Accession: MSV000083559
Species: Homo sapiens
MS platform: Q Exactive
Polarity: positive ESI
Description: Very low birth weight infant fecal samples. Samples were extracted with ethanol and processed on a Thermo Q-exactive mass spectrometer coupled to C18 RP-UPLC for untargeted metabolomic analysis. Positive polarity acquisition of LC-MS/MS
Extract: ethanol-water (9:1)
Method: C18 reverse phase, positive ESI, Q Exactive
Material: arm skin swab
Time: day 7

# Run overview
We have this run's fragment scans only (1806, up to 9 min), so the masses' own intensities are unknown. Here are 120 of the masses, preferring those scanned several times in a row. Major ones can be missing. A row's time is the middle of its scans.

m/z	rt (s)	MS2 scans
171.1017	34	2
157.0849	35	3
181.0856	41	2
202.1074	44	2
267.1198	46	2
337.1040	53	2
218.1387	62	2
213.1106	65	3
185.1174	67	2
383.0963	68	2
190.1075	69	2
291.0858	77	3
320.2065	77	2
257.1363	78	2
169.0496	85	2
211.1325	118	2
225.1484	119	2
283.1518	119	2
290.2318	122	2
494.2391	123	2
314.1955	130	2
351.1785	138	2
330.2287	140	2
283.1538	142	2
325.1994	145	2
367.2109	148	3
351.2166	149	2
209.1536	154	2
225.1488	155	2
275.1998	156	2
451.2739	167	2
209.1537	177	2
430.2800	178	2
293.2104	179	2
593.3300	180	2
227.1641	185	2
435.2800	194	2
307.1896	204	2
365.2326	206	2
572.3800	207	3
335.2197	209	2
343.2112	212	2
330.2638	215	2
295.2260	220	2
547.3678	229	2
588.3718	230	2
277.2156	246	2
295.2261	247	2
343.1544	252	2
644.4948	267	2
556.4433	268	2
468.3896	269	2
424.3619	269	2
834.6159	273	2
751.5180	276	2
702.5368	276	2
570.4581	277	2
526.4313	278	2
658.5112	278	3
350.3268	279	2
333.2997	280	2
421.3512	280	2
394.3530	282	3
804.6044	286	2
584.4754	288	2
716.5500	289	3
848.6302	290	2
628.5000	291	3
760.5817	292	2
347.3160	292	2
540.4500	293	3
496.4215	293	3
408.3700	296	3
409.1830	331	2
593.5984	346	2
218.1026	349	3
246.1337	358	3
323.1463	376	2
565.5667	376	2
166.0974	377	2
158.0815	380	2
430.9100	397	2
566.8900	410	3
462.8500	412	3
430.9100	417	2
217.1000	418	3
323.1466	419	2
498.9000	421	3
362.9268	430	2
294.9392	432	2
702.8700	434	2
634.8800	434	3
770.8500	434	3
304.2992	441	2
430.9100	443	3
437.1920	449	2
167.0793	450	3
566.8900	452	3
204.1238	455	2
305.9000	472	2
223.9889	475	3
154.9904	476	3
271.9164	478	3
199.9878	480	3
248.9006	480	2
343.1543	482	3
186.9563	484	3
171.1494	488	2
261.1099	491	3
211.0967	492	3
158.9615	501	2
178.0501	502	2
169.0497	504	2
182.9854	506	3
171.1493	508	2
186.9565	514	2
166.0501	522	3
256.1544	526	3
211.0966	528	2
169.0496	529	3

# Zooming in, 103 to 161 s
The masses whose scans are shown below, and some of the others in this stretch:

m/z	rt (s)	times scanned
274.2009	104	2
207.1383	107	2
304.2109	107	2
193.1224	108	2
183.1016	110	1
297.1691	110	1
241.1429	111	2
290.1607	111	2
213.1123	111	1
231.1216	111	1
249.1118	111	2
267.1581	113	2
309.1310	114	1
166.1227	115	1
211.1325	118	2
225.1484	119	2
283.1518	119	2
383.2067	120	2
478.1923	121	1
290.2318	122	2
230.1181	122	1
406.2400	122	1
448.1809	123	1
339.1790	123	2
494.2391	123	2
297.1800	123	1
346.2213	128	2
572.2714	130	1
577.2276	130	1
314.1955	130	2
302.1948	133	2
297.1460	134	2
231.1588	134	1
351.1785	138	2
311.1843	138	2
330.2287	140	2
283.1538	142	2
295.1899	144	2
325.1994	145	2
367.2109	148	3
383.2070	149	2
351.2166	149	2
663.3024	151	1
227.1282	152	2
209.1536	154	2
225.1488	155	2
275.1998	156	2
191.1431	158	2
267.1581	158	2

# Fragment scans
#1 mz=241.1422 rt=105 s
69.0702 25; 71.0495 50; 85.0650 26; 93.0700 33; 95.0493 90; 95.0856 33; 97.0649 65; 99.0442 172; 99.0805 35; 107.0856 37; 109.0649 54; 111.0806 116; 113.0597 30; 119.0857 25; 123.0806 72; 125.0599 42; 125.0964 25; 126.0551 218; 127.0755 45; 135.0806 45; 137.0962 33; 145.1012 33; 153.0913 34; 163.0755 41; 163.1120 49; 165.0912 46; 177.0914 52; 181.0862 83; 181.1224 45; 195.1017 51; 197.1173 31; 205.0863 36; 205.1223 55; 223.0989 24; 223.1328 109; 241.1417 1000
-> The ion is C13H21O4+. This scan alone may not settle the call. Confidence 0.95.
Possible structures for C13H20O4 [M+H]+ (probability): tridecane-2,5,8,11-tetrone, CCC(=O)CCC(=O)CCC(=O)CCC(C)=O, p=0.09; tridecane-2,5,8,12-tetrone, CC(=O)CCCC(=O)CCC(=O)CCC(C)=O, p=0.05; tridecane-2,5,9,12-tetrone, CC(=O)CCC(=O)CCCC(=O)CCC(C)=O, p=0.05; not listed, p=0.81
Fragment ions: 69.0702 C5H9+ (C8H12O4 lost); 71.0495 C4H7O+ (C9H14O3 lost); 85.0650 C5H9O+ (C8H12O3 lost); 93.0700 C7H9+ (C6H12O4 lost); 95.0493 C6H7O+ (C7H14O3 lost); 95.0856 C7H11+ (C6H10O4 lost); 97.0649 C6H9O+ (C7H12O3 lost); 99.0442 C5H7O2+ (C8H14O2 lost); 99.0805 C6H11O+ (C7H10O3 lost); 107.0856 C8H11+ (C5H10O4 lost); 109.0649 C7H9O+ (C6H12O3 lost); 111.0806 C7H11O+ (C6H10O3 lost); 113.0597 C6H9O2+ (C7H12O2 lost); 119.0857 C9H11+ (C4H10O4 lost); 125.0599 C7H9O2+ (C6H12O2 lost); 125.0964 C8H13O+ (C5H8O3 lost); 127.0755 C7H11O2+ (C6H10O2 lost); 135.0806 C9H11O+ (C4H10O3 lost); 137.0962 C9H13O+ (C4H8O3 lost); 145.1012 C11H13+; 153.0913 C9H13O2+ (C4H8O2 lost); 163.0755 C10H11O2+; 163.1120 C11H15O+ (C2H6O3 lost); 165.0912 C10H13O2+ (C3H8O2 lost); 177.0914 C11H13O2+; 181.0862 C10H13O3+ (C3H8O lost); 181.1224 C11H17O2+ (C2H4O2 lost); 195.1017 C11H15O3+ (C2H6O lost); 197.1173 C11H17O3+ (C2H4O lost); 205.1223 C13H17O2+ (2 H2O lost); 223.1328 C13H19O3+ (H2O lost); 241.1417 C13H21O4+ precursor

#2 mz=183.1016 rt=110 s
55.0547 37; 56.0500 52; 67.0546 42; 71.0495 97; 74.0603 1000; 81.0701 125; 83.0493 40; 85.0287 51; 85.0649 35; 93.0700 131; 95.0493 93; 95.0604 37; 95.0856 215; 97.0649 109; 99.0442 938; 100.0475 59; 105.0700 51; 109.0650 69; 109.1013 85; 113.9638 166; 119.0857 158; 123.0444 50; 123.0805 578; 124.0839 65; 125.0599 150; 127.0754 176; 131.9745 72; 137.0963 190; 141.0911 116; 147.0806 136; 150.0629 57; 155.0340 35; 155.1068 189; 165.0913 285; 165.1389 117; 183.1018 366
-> C10H15O3+; most likely C10H14O3 as [M+H]+. No structure assigned. Confidence 0.89.
Fragment ions: 67.0546 C5H7+ (C5H8O3 lost); 71.0495 C4H7O+ (C6H8O2 lost); 81.0701 C6H9+ (C4H6O3 lost); 83.0493 C5H7O+ (C5H8O2 lost); 85.0287 C4H5O2+ (C6H10O lost); 93.0700 C7H9+ (C3H6O3 lost); 95.0493 C6H7O+ (C4H8O2 lost); 95.0856 C7H11+ (C3H4O3 lost); 97.0649 C6H9O+ (C4H6O2 lost); 99.0442 C5H7O2+ (C5H8O lost); 105.0700 C8H9+ (C2H6O3 lost); 109.0650 C7H9O+ (C3H6O2 lost); 109.1013 C8H13+ (C2H2O3 lost); 119.0857 C9H11+ (CH2O2 + H2O lost); 123.0444 C7H7O2+ (C3H8O lost); 125.0599 C7H9O2+ (C3H6O lost); 127.0754 C7H11O2+ (C3H4O lost); 137.0963 C9H13O+ (CH2O2 lost); 141.0911 C8H13O2+ (C2H2O lost); 147.0806 C10H11O+ (2 H2O lost); 155.1068 C9H15O2+ (CO lost); 165.0913 C10H13O2+ (H2O lost); 183.1018 C10H15O3+ precursor

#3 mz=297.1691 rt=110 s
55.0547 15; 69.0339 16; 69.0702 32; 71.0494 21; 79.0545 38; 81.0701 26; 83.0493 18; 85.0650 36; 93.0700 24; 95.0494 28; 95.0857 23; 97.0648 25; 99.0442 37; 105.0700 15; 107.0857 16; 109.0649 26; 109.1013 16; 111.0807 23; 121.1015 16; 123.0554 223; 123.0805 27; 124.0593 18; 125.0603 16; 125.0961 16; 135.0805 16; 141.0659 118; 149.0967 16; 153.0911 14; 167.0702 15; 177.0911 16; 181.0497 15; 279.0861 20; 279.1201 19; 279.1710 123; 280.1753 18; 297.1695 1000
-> Best ion formula, uncertain: C16H25O5+. This scan alone may not settle the call.

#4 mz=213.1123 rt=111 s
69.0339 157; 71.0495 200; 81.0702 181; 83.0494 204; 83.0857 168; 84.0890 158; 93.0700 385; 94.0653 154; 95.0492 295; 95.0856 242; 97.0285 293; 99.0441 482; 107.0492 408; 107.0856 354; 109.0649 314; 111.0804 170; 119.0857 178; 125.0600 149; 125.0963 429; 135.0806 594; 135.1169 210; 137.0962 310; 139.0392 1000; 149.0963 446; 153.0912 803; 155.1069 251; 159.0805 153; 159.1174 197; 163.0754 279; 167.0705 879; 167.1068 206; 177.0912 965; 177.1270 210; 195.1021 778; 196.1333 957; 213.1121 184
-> C11H17O4+; most likely C11H16O4 as [M+H]+. No structure assigned. Confidence 0.86.
Fragment ions: 69.0339 C4H5O+ (C7H12O3 lost); 71.0495 C4H7O+ (C7H10O3 lost); 81.0702 C6H9+ (C5H8O4 lost); 83.0494 C5H7O+ (C6H10O3 lost); 83.0857 C6H11+ (C5H6O4 lost); 93.0700 C7H9+ (C4H8O4 lost); 95.0492 C6H7O+ (C5H10O3 lost); 95.0856 C7H11+ (C4H6O4 lost); 97.0285 C5H5O2+ (C6H12O2 lost); 99.0441 C5H7O2+ (C6H10O2 lost); 107.0492 C7H7O+ (C4H10O3 lost); 107.0856 C8H11+ (C3H6O4 lost); 109.0649 C7H9O+ (C4H8O3 lost); 111.0804 C7H11O+ (C4H6O3 lost); 119.0857 C9H11+ (C2H6O4 lost); 125.0600 C7H9O2+ (C4H8O2 lost); 125.0963 C8H13O+ (C3H4O3 lost); 135.0806 C9H11O+ (C2H6O3 lost); 135.1169 C10H15+ (CH2O4 lost); 137.0962 C9H13O+ (C2H4O3 lost); 139.0392 C7H7O3+ (C4H10O lost); 149.0963 C10H13O+ (CH2O2 + H2O lost); 153.0912 C9H13O2+ (C2H4O2 lost); 155.1069 C9H15O2+ (C2H2O2 lost); 159.0805 C11H11O+ (3 H2O lost); 163.0754 C10H11O2+; 167.0705 C9H11O3+ (C2H6O lost); 167.1068 C10H15O2+ (CH2O2 lost); 177.0912 C11H13O2+ (2 H2O lost); 195.1021 C11H15O3+ (H2O lost); 213.1121 C11H17O4+ precursor

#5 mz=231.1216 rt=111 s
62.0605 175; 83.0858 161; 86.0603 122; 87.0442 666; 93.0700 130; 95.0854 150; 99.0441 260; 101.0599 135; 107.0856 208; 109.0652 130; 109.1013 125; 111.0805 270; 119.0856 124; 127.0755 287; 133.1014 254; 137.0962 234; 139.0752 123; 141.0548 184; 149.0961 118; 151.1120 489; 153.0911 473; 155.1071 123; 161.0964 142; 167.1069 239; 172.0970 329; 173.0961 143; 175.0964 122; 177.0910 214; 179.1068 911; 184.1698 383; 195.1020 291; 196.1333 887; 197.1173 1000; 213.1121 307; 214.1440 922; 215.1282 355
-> C11H19O5+; most likely C11H18O5 as [M+H]+. No structure assigned. This scan alone may not settle the call. Confidence 0.72.
Possible structures for C11H18O5 [M+H]+ (probability): 8-(oxiran-2-ylmethoxy)-8-oxooctanoic acid, O=C(O)CCCCCCC(=O)OCC1CO1, p=0.09; not listed, p=0.91
Fragment ions: 83.0858 C6H11+ (C5H8O5 lost); 87.0442 C4H7O2+ (C7H12O3 lost); 93.0700 C7H9+ (C4H10O5 lost); 95.0854 C7H11+ (C4H8O5 lost); 99.0441 C5H7O2+ (C6H12O3 lost); 101.0599 C5H9O2+ (C6H10O3 lost); 107.0856 C8H11+ (C3H8O5 lost); 109.0652 C7H9O+ (C4H10O4 lost); 109.1013 C8H13+ (C3H6O5 lost); 111.0805 C7H11O+ (C4H8O4 lost); 119.0856 C9H11+; 127.0755 C7H11O2+ (C4H8O3 lost); 133.1014 C10H13+; 137.0962 C9H13O+ (C2H6O4 lost); 139.0752 C8H11O2+ (C3H8O3 lost); 141.0548 C7H9O3+ (C4H10O2 lost); 149.0961 C10H13O+; 151.1120 C10H15O+ (CH4O4 lost); 153.0911 C9H13O2+ (C2H6O3 lost); 155.1071 C9H15O2+ (C2H4O3 lost); 167.1069 C10H15O2+ (CH2O2 + H2O lost); 175.0964 C8H15O4+ (C3H4O lost); 177.0910 C11H13O2+ (3 H2O lost); 195.1020 C11H15O3+ (2 H2O lost); 213.1121 C11H17O4+ (H2O lost)

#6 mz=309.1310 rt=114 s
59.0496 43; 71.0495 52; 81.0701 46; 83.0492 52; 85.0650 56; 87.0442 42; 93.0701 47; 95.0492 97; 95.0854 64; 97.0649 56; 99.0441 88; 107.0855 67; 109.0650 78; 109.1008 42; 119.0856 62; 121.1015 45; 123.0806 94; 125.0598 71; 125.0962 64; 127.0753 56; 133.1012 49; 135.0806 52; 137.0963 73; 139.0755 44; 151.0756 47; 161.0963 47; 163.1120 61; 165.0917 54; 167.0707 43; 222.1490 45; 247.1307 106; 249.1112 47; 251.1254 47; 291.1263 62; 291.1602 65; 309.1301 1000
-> C14H22NaO6+; most likely C14H22O6 as [M+Na]+. No structure assigned. Confidence 0.90.
Fragment ions: 59.0496 C3H7O+; 71.0495 C4H7O+; 81.0701 C6H9+; 83.0492 C5H7O+; 85.0650 C5H9O+; 87.0442 C4H7O2+; 93.0701 C7H9+; 95.0492 C6H7O+; 95.0854 C7H11+; 97.0649 C6H9O+; 99.0441 C5H7O2+; 107.0855 C8H11+; 109.0650 C7H9O+; 109.1008 C8H13+; 119.0856 C9H11+ (C5H11NaO6 lost); 121.1015 C9H13+ (C5H9NaO6 lost); 125.0598 C7H9O2+ (C7H13NaO4 lost); 125.0962 C8H13O+ (C6H9NaO5 lost); 127.0753 C7H11O2+ (C7H11NaO4 lost); 133.1012 C10H13+ (C4H9NaO6 lost); 135.0806 C9H11O+ (C5H11NaO5 lost); 137.0963 C9H13O+ (C5H9NaO5 lost); 139.0755 C8H11O2+ (C6H11NaO4 lost); 151.0756 C9H11O2+ (C5H11NaO4 lost); 161.0963 C11H13O+; 163.1120 C11H15O+ (C3H7NaO5 lost); 165.0917 C10H13O2+ (C4H9NaO4 lost); 167.0707 C9H11O3+ (C5H11NaO3 lost); 247.1307 C13H20NaO3+ (CH2O3 lost); 249.1112 C12H18NaO4+ (C2H4O2 lost); 251.1254 C12H20NaO4+ (C2H2O2 lost); 309.1301 C14H22NaO6+ precursor

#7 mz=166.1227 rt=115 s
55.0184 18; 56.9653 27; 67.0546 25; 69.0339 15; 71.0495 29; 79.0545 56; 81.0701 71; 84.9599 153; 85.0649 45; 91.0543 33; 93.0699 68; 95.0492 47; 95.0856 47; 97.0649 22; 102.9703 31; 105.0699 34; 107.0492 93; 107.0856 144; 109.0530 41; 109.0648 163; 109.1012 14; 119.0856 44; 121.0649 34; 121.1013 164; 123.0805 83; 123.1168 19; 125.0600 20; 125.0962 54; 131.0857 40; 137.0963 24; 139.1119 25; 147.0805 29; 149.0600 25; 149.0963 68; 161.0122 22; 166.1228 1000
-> The ion is C10H16NO+. Confidence 1.00.
Fragment ions: 55.0184 C3H3O+ (C7H13N lost); 67.0546 C5H7+ (C5H9NO lost); 69.0339 C4H5O+ (C6H11N lost); 71.0495 C4H7O+ (C6H9N lost); 79.0545 C6H7+ (C4H9NO lost); 81.0701 C6H9+ (C4H7NO lost); 85.0649 C5H9O+ (C5H7N lost); 91.0543 C7H7+ (C3H9NO lost); 93.0699 C7H9+ (C3H7NO lost); 95.0492 C6H7O+ (C4H9N lost); 95.0856 C7H11+ (C3H5NO lost); 97.0649 C6H9O+ (C4H7N lost); 105.0699 C8H9+ (C2H7NO lost); 107.0492 C7H7O+ (C3H9N lost); 107.0856 C8H11+ (C2H5NO lost); 109.0530 C6H7NO+•; 109.0648 C7H9O+ (C3H7N lost); 109.1012 C8H13+ (C2H3NO lost); 119.0856 C9H11+ (CH5NO lost); 121.0649 C8H9O+ (C2H7N lost); 121.1013 C9H13+ (CH3NO lost); 123.1168 C9H15+ (HNCO lost); 125.0962 C8H13O+ (C2H3N lost); 131.0857 C10H11+ (H2O + NH3 lost); 137.0963 C9H13O+ (CH3N lost); 139.1119 C9H15O+ (HCN lost); 149.0963 C10H13O+ (NH3 lost); 166.1228 C10H16NO+ precursor

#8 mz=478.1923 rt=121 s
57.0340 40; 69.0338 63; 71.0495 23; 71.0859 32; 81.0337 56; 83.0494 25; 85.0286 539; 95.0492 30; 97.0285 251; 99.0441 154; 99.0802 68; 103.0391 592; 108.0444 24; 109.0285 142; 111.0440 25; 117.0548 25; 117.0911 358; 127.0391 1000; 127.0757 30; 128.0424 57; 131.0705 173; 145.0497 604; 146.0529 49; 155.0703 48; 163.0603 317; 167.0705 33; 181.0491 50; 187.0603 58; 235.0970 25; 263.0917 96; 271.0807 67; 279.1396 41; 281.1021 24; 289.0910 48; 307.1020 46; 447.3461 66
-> C20H32NO12+; most likely C20H28O12 as [M+NH4]+. No structure assigned. Confidence 0.97.
Fragment ions: 57.0340 C3H5O+; 69.0338 C4H5O+; 81.0337 C5H5O+; 85.0286 C4H5O2+; 97.0285 C5H5O2+; 99.0441 C5H7O2+; 99.0802 C6H11O+; 103.0391 C4H7O3+; 109.0285 C6H5O2+; 117.0911 C6H13O2+; 127.0391 C6H7O3+; 131.0705 C6H11O3+; 145.0497 C6H9O4+; 155.0703 C8H11O3+; 163.0603 C6H11O5+; 181.0491 C9H9O4+; 187.0603 C8H11O5+; 271.0807 C12H15O7+; 279.1396 C19H19O2+; 289.0910 C12H17O8+ (C8H15NO4 lost); 307.1020 C12H19O9+ (C8H13NO3 lost)

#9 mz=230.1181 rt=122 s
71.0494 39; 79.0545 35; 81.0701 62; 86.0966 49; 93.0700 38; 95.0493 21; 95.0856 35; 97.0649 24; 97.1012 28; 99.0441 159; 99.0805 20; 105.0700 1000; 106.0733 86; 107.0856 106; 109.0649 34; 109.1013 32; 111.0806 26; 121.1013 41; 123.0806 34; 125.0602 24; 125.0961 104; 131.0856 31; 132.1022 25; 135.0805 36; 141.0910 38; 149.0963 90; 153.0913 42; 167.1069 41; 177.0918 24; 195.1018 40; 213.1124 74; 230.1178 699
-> The ion is C14H16NO2+. Confidence 0.97.
Fragment ions: 81.0701 C6H9+ (C8H7NO2 lost); 99.0441 C5H7O2+ (C9H9N lost); 105.0700 C8H9+ (C6H7NO2 lost); 107.0856 C8H11+ (C6H5NO2 lost); 121.1013 C9H13+ (C5H3NO2 lost); 125.0961 C8H13O+ (C6H3NO lost); 149.0963 C10H13O+ (C4H3NO lost); 153.0913 C9H13O2+ (C5H3N lost); 230.1178 C14H16NO2+ precursor

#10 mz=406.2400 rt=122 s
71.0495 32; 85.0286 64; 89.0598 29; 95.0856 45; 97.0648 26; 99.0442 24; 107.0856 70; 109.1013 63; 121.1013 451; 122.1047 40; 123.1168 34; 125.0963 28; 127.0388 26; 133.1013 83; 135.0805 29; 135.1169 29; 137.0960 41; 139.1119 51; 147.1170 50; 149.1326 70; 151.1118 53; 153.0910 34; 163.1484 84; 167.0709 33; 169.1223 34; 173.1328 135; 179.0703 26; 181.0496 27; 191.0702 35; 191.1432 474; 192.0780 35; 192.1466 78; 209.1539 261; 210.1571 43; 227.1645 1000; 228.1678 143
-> C19H36NO8+; most likely C19H32O8 as [M+NH4]+. No structure assigned. Confidence 0.98.
Fragment ions: 85.0286 C4H5O2+; 95.0856 C7H11+; 107.0856 C8H11+; 109.1013 C8H13+; 121.1013 C9H13+; 133.1013 C10H13+; 137.0960 C9H13O+; 139.1119 C9H15O+; 147.1170 C11H15+; 149.1326 C11H17+; 151.1118 C10H15O+; 163.1484 C12H19+; 173.1328 C13H17+; 191.1432 C13H19O+; 209.1539 C13H21O2+ (C6H15NO6 lost); 227.1645 C13H23O3+ (C6H13NO5 lost)

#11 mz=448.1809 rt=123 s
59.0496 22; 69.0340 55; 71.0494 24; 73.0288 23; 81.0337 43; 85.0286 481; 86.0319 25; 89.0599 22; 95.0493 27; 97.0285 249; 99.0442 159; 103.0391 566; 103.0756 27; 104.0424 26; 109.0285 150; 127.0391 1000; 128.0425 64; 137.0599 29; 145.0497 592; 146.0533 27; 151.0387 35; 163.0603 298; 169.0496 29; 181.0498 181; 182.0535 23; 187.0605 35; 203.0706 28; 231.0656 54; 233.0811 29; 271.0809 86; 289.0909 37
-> C19H30NO11+; most likely C19H26O11 as [M+NH4]+. No structure assigned. Confidence 0.99. Likely class: Saccharolipids.
Possible structures for C19H26O11 [M+NH4]+ (probability): COc1ccc(OC2OC(COC(=O)CC(C)(O)CC(=O)O)C(O)C(O)C2O)cc1 (in silico), p=0.11; not listed, p=0.89
Fragment ions: 69.0340 C4H5O+; 81.0337 C5H5O+; 85.0286 C4H5O2+; 97.0285 C5H5O2+; 99.0442 C5H7O2+; 103.0391 C4H7O3+; 109.0285 C6H5O2+; 127.0391 C6H7O3+; 145.0497 C6H9O4+; 163.0603 C6H11O5+; 181.0498 C9H9O4+; 231.0656 C13H11O4+; 271.0809 C12H15O7+ (C7H15NO4 lost)

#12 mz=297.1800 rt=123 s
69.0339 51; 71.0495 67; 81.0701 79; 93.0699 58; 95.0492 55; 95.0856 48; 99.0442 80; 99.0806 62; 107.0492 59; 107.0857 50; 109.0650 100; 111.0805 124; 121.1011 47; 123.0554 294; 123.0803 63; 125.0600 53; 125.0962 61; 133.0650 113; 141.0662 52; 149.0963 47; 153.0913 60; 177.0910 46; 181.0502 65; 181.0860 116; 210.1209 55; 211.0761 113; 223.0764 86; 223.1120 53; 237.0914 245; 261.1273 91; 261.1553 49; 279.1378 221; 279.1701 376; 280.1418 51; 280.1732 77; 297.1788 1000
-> Best ion formula, uncertain: C15H25N2O4+. This ion alone may not settle the call. Confidence 0.76.
Fragment ions: 69.0339 C4H5O+; 71.0495 C4H7O+; 81.0701 C6H9+; 93.0699 C7H9+; 95.0492 C6H7O+; 95.0856 C7H11+; 99.0442 C5H7O2+ (C10H18N2O2 lost); 99.0806 C6H11O+ (C9H14N2O3 lost); 107.0492 C7H7O+ (C8H18N2O3 lost); 107.0857 C8H11+ (C7H14N2O4 lost); 109.0650 C7H9O+ (C8H16N2O3 lost); 111.0805 C7H11O+ (C8H14N2O3 lost); 121.1011 C9H13+ (C6H12N2O4 lost); 123.0554 C6H7N2O+ (C9H18O3 lost); 125.0962 C8H13O+ (C7H12N2O3 lost); 133.0650 C9H9O+ (C6H16N2O3 lost); 141.0662 C6H9N2O2+ (C9H16O2 lost); 149.0963 C10H13O+ (C5H12N2O3 lost); 153.0913 C9H13O2+ (C6H12N2O2 lost); 177.0910 C11H13O2+ (C4H12N2O2 lost); 181.0502 C9H9O4+ (C6H16N2 lost); 181.0860 C10H13O3+ (C5H12N2O lost); 279.1701 C15H23N2O3+ (H2O lost); 297.1788 C15H25N2O4+ precursor

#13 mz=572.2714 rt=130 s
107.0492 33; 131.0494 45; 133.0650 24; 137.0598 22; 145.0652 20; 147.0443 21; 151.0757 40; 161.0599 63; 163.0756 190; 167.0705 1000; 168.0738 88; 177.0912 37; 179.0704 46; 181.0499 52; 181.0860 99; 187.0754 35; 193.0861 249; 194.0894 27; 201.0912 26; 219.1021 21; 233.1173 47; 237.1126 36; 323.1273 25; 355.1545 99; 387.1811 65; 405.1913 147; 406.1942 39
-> Tentatively Ssioriside, COc1cc(CC(CO)C(COC2OCC(O)C(O)C2O)Cc2cc(OC)c(O)c(OC)c2)cc(OC)c1O or a related isomer (C27H38O12, [M+NH4]+). Confidence 0.69. Likely class: Lignan glycosides.
Fragment ions: 131.0494 C9H7O+; 161.0599 C10H9O2+; 163.0756 C10H11O2+; 167.0705 C9H11O3+; 179.0704 C10H11O3+; 181.0499 C9H9O4+; 181.0860 C10H13O3+; 193.0861 C11H13O3+; 233.1173 C14H17O3+; 405.1913 C22H29O7+ (C5H13NO5 lost)

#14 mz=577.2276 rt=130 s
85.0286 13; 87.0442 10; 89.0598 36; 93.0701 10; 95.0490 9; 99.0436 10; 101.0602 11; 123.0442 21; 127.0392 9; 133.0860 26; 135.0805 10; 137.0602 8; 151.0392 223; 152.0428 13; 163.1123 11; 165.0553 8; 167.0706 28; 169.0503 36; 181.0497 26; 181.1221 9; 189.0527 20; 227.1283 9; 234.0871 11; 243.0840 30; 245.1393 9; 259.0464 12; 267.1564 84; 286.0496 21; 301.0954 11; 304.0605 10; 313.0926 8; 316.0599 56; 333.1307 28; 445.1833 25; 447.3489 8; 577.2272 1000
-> Comes out with scan 13, and the two masses fit one molecule, C27H38O12, as [M+NH4]+ there and [M+Na]+ here. The ion is then C27H38NaO12+.
Possible structures for C27H38O12 [M+Na]+ (probability): Ssioriside, COc1cc(CC(CO)C(COC2OCC(O)C(O)C2O)Cc2cc(OC)c(O)c(OC)c2)cc(OC)c1O, p=0.33; not listed, p=0.67
Fragment ions: 85.0286 C4H5O2+; 87.0442 C4H7O2+; 89.0598 C4H9O2+; 93.0701 C7H9+; 95.0490 C6H7O+; 99.0436 C5H7O2+; 101.0602 C5H9O2+; 123.0442 C7H7O2+; 127.0392 C6H7O3+; 133.0860 C6H13O3+; 135.0805 C9H11O+; 151.0392 C8H7O3+; 163.1123 C11H15O+; 167.0706 C9H11O3+; 169.0503 C8H9O4+; 181.0497 C9H9O4+; 181.1221 C11H17O2+; 189.0527 C9H10NaO3+; 227.1283 C12H19O4+; 243.0840 C9H16NaO6+; 245.1393 C12H21O5+; 259.0464 C10H11O8+; 267.1564 C13H24NaO4+; 316.0599 C16H12O7+•; 333.1307 C16H22NaO6+; 445.1833 C22H30NaO8+ (C5H8O4 lost); 577.2272 C27H38NaO12+ precursor

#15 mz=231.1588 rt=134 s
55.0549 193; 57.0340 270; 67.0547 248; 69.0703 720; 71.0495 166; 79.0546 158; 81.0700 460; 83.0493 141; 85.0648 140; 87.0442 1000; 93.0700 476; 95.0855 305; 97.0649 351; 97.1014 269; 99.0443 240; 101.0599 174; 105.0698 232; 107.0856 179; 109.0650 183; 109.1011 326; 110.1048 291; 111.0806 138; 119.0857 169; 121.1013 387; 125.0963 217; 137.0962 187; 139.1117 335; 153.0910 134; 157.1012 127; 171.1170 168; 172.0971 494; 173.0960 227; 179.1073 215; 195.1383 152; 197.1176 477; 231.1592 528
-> Best ion formula, uncertain: C12H23O4+. Confidence 0.86.
Fragment ions: 55.0549 C4H7+ (C8H16O4 lost); 57.0340 C3H5O+ (C9H18O3 lost); 67.0547 C5H7+ (C7H16O4 lost); 69.0703 C5H9+ (C7H14O4 lost); 71.0495 C4H7O+ (C8H16O3 lost); 79.0546 C6H7+; 81.0700 C6H9+ (C6H14O4 lost); 83.0493 C5H7O+ (C7H16O3 lost); 85.0648 C5H9O+ (C7H14O3 lost); 87.0442 C4H7O2+ (C8H16O2 lost); 93.0700 C7H9+; 95.0855 C7H11+ (C5H12O4 lost); 97.0649 C6H9O+ (C6H14O3 lost); 97.1014 C7H13+ (C5H10O4 lost); 99.0443 C5H7O2+ (C7H16O2 lost); 101.0599 C5H9O2+ (C7H14O2 lost); 105.0698 C8H9+; 107.0856 C8H11+; 109.0650 C7H9O+; 109.1011 C8H13+ (C4H10O4 lost); 111.0806 C7H11O+ (C5H12O3 lost); 119.0857 C9H11+; 121.1013 C9H13+; 125.0963 C8H13O+ (C4H10O3 lost); 137.0962 C9H13O+; 139.1117 C9H15O+ (C3H8O3 lost); 153.0910 C9H13O2+; 179.1073 C11H15O2+; 195.1383 C12H19O2+ (2 H2O lost); 197.1176 C11H17O3+; 231.1592 C12H23O4+ precursor

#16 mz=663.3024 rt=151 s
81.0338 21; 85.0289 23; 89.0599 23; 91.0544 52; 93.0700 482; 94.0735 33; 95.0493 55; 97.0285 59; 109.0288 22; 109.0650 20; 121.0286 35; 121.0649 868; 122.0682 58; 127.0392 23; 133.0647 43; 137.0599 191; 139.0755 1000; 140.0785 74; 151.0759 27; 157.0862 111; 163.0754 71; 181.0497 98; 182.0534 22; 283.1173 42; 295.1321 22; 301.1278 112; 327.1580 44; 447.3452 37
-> C34H47O13+; most likely C34H46O13 as [M+H]+. No structure assigned. Confidence 0.78.
Fragment ions: 91.0544 C7H7+; 93.0700 C7H9+; 95.0493 C6H7O+; 97.0285 C5H5O2+; 121.0649 C8H9O+; 133.0647 C9H9O+; 137.0599 C8H9O2+; 139.0755 C8H11O2+; 157.0862 C8H13O3+; 163.0754 C10H11O2+; 181.0497 C9H9O4+; 283.1173 C14H19O6+; 301.1278 C14H21O7+; 327.1580 C20H23O4+

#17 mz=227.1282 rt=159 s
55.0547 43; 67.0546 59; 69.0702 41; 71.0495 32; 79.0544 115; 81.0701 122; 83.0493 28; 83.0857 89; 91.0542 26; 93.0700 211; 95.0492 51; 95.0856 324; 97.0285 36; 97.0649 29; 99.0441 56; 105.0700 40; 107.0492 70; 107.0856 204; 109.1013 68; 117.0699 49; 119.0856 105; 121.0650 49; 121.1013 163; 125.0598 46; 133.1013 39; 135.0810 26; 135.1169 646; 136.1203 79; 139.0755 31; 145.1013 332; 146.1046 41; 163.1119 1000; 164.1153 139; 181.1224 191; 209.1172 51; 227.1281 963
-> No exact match. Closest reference: Dodecanedioic acid, O=C(O)CCCCCCCCCCC(=O)O ([M+H]+ 231.1591), shifted by -4.0313 (-H4). Ion C12H19O4+, neutral C12H18O4. The link is tentative.
Fragment ions: 55.0547 C4H7+ (C8H12O4 lost); 67.0546 C5H7+ (C7H12O4 lost); 69.0702 C5H9+ (C7H10O4 lost); 71.0495 C4H7O+ (C8H12O3 lost); 79.0544 C6H7+ (C6H12O4 lost); 81.0701 C6H9+ (C6H10O4 lost); 83.0493 C5H7O+ (C7H12O3 lost); 83.0857 C6H11+ (C6H8O4 lost); 91.0542 C7H7+ (C5H12O4 lost); 93.0700 C7H9+ (C5H10O4 lost); 95.0492 C6H7O+ (C6H12O3 lost); 95.0856 C7H11+ (C5H8O4 lost); 97.0285 C5H5O2+ (C7H14O2 lost); 97.0649 C6H9O+ (C6H10O3 lost); 105.0700 C8H9+ (C4H10O4 lost); 107.0492 C7H7O+ (C5H12O3 lost); 107.0856 C8H11+ (C4H8O4 lost); 109.1013 C8H13+ (C4H6O4 lost); 117.0699 C9H9+; 119.0856 C9H11+ (C3H8O4 lost); 121.0650 C8H9O+ (C4H10O3 lost); 121.1013 C9H13+ (C3H6O4 lost); 125.0598 C7H9O2+ (C5H10O2 lost); 133.1013 C10H13+ (C2H6O4 lost); 135.1169 C10H15+ (C2H4O4 lost); 145.1013 C11H13+; 163.1119 C11H15O+ (CH2O2 + H2O lost); 181.1224 C11H17O2+ (CH2O2 lost); 209.1172 C12H17O3+ (H2O lost); 227.1281 C12H19O4+ precursor

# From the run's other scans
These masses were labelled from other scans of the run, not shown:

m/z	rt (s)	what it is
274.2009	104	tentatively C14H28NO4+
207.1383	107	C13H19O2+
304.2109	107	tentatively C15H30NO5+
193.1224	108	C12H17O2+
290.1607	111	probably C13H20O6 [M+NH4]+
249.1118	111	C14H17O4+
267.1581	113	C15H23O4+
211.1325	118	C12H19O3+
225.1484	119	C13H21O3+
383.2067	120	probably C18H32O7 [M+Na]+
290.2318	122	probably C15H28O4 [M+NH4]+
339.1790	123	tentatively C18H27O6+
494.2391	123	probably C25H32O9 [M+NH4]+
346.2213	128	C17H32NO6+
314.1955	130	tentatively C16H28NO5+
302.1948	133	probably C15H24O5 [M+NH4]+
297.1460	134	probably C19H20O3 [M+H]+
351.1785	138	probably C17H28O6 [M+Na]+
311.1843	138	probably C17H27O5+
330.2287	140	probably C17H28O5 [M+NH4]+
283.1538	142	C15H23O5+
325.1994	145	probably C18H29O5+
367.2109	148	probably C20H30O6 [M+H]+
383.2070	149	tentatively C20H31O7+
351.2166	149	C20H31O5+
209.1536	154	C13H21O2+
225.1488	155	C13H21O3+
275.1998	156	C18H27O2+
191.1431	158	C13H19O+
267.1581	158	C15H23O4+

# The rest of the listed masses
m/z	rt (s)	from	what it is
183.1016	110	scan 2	probably C10H14O3 [M+H]+
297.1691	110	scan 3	tentatively C16H25O5+
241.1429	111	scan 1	probably C13H21O4+
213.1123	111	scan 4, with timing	probably [M+H-H2O]+ of the molecule that gives 231.1216 (C11H18O5)
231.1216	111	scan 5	probably C11H18O5 [M+H]+
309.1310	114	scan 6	probably C14H22O6 [M+Na]+
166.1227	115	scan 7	C10H16NO+
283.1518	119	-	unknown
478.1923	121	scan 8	probably C20H28O12 [M+NH4]+
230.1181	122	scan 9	C14H16NO2+
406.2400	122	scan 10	probably C19H32O8 [M+NH4]+
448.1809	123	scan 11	probably C19H26O11 [M+NH4]+
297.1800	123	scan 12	tentatively C15H25N2O4+
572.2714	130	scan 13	tentatively Ssioriside or an isomer, C27H38O12 [M+NH4]+
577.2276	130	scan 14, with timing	probably [M+Na]+ of the molecule that gives 572.2714 (tentatively Ssioriside or an isomer)
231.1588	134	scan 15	tentatively C12H23O4+
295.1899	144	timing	probably [M+H-H2O]+ of the molecule that gives 330.2287 (C17H28O5)
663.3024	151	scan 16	probably C34H46O13 [M+H]+
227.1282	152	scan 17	probably C12H18O4 [M+H]+

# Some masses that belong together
- At 111 s, 2 masses probably come from one molecule, C11H18O5: 231.1216 [M+H]+ and 213.1123 [M+H-H2O]+.
- At 130 s, 2 masses probably come from one molecule, tentatively Ssioriside or an isomer (C27H38O12): 572.2714 [M+NH4]+ and 577.2276 [M+Na]+.
- At 140 s, 2 masses probably come from one molecule, C17H28O5: 330.2287 [M+NH4]+ and 295.1899 [M+H-H2O]+.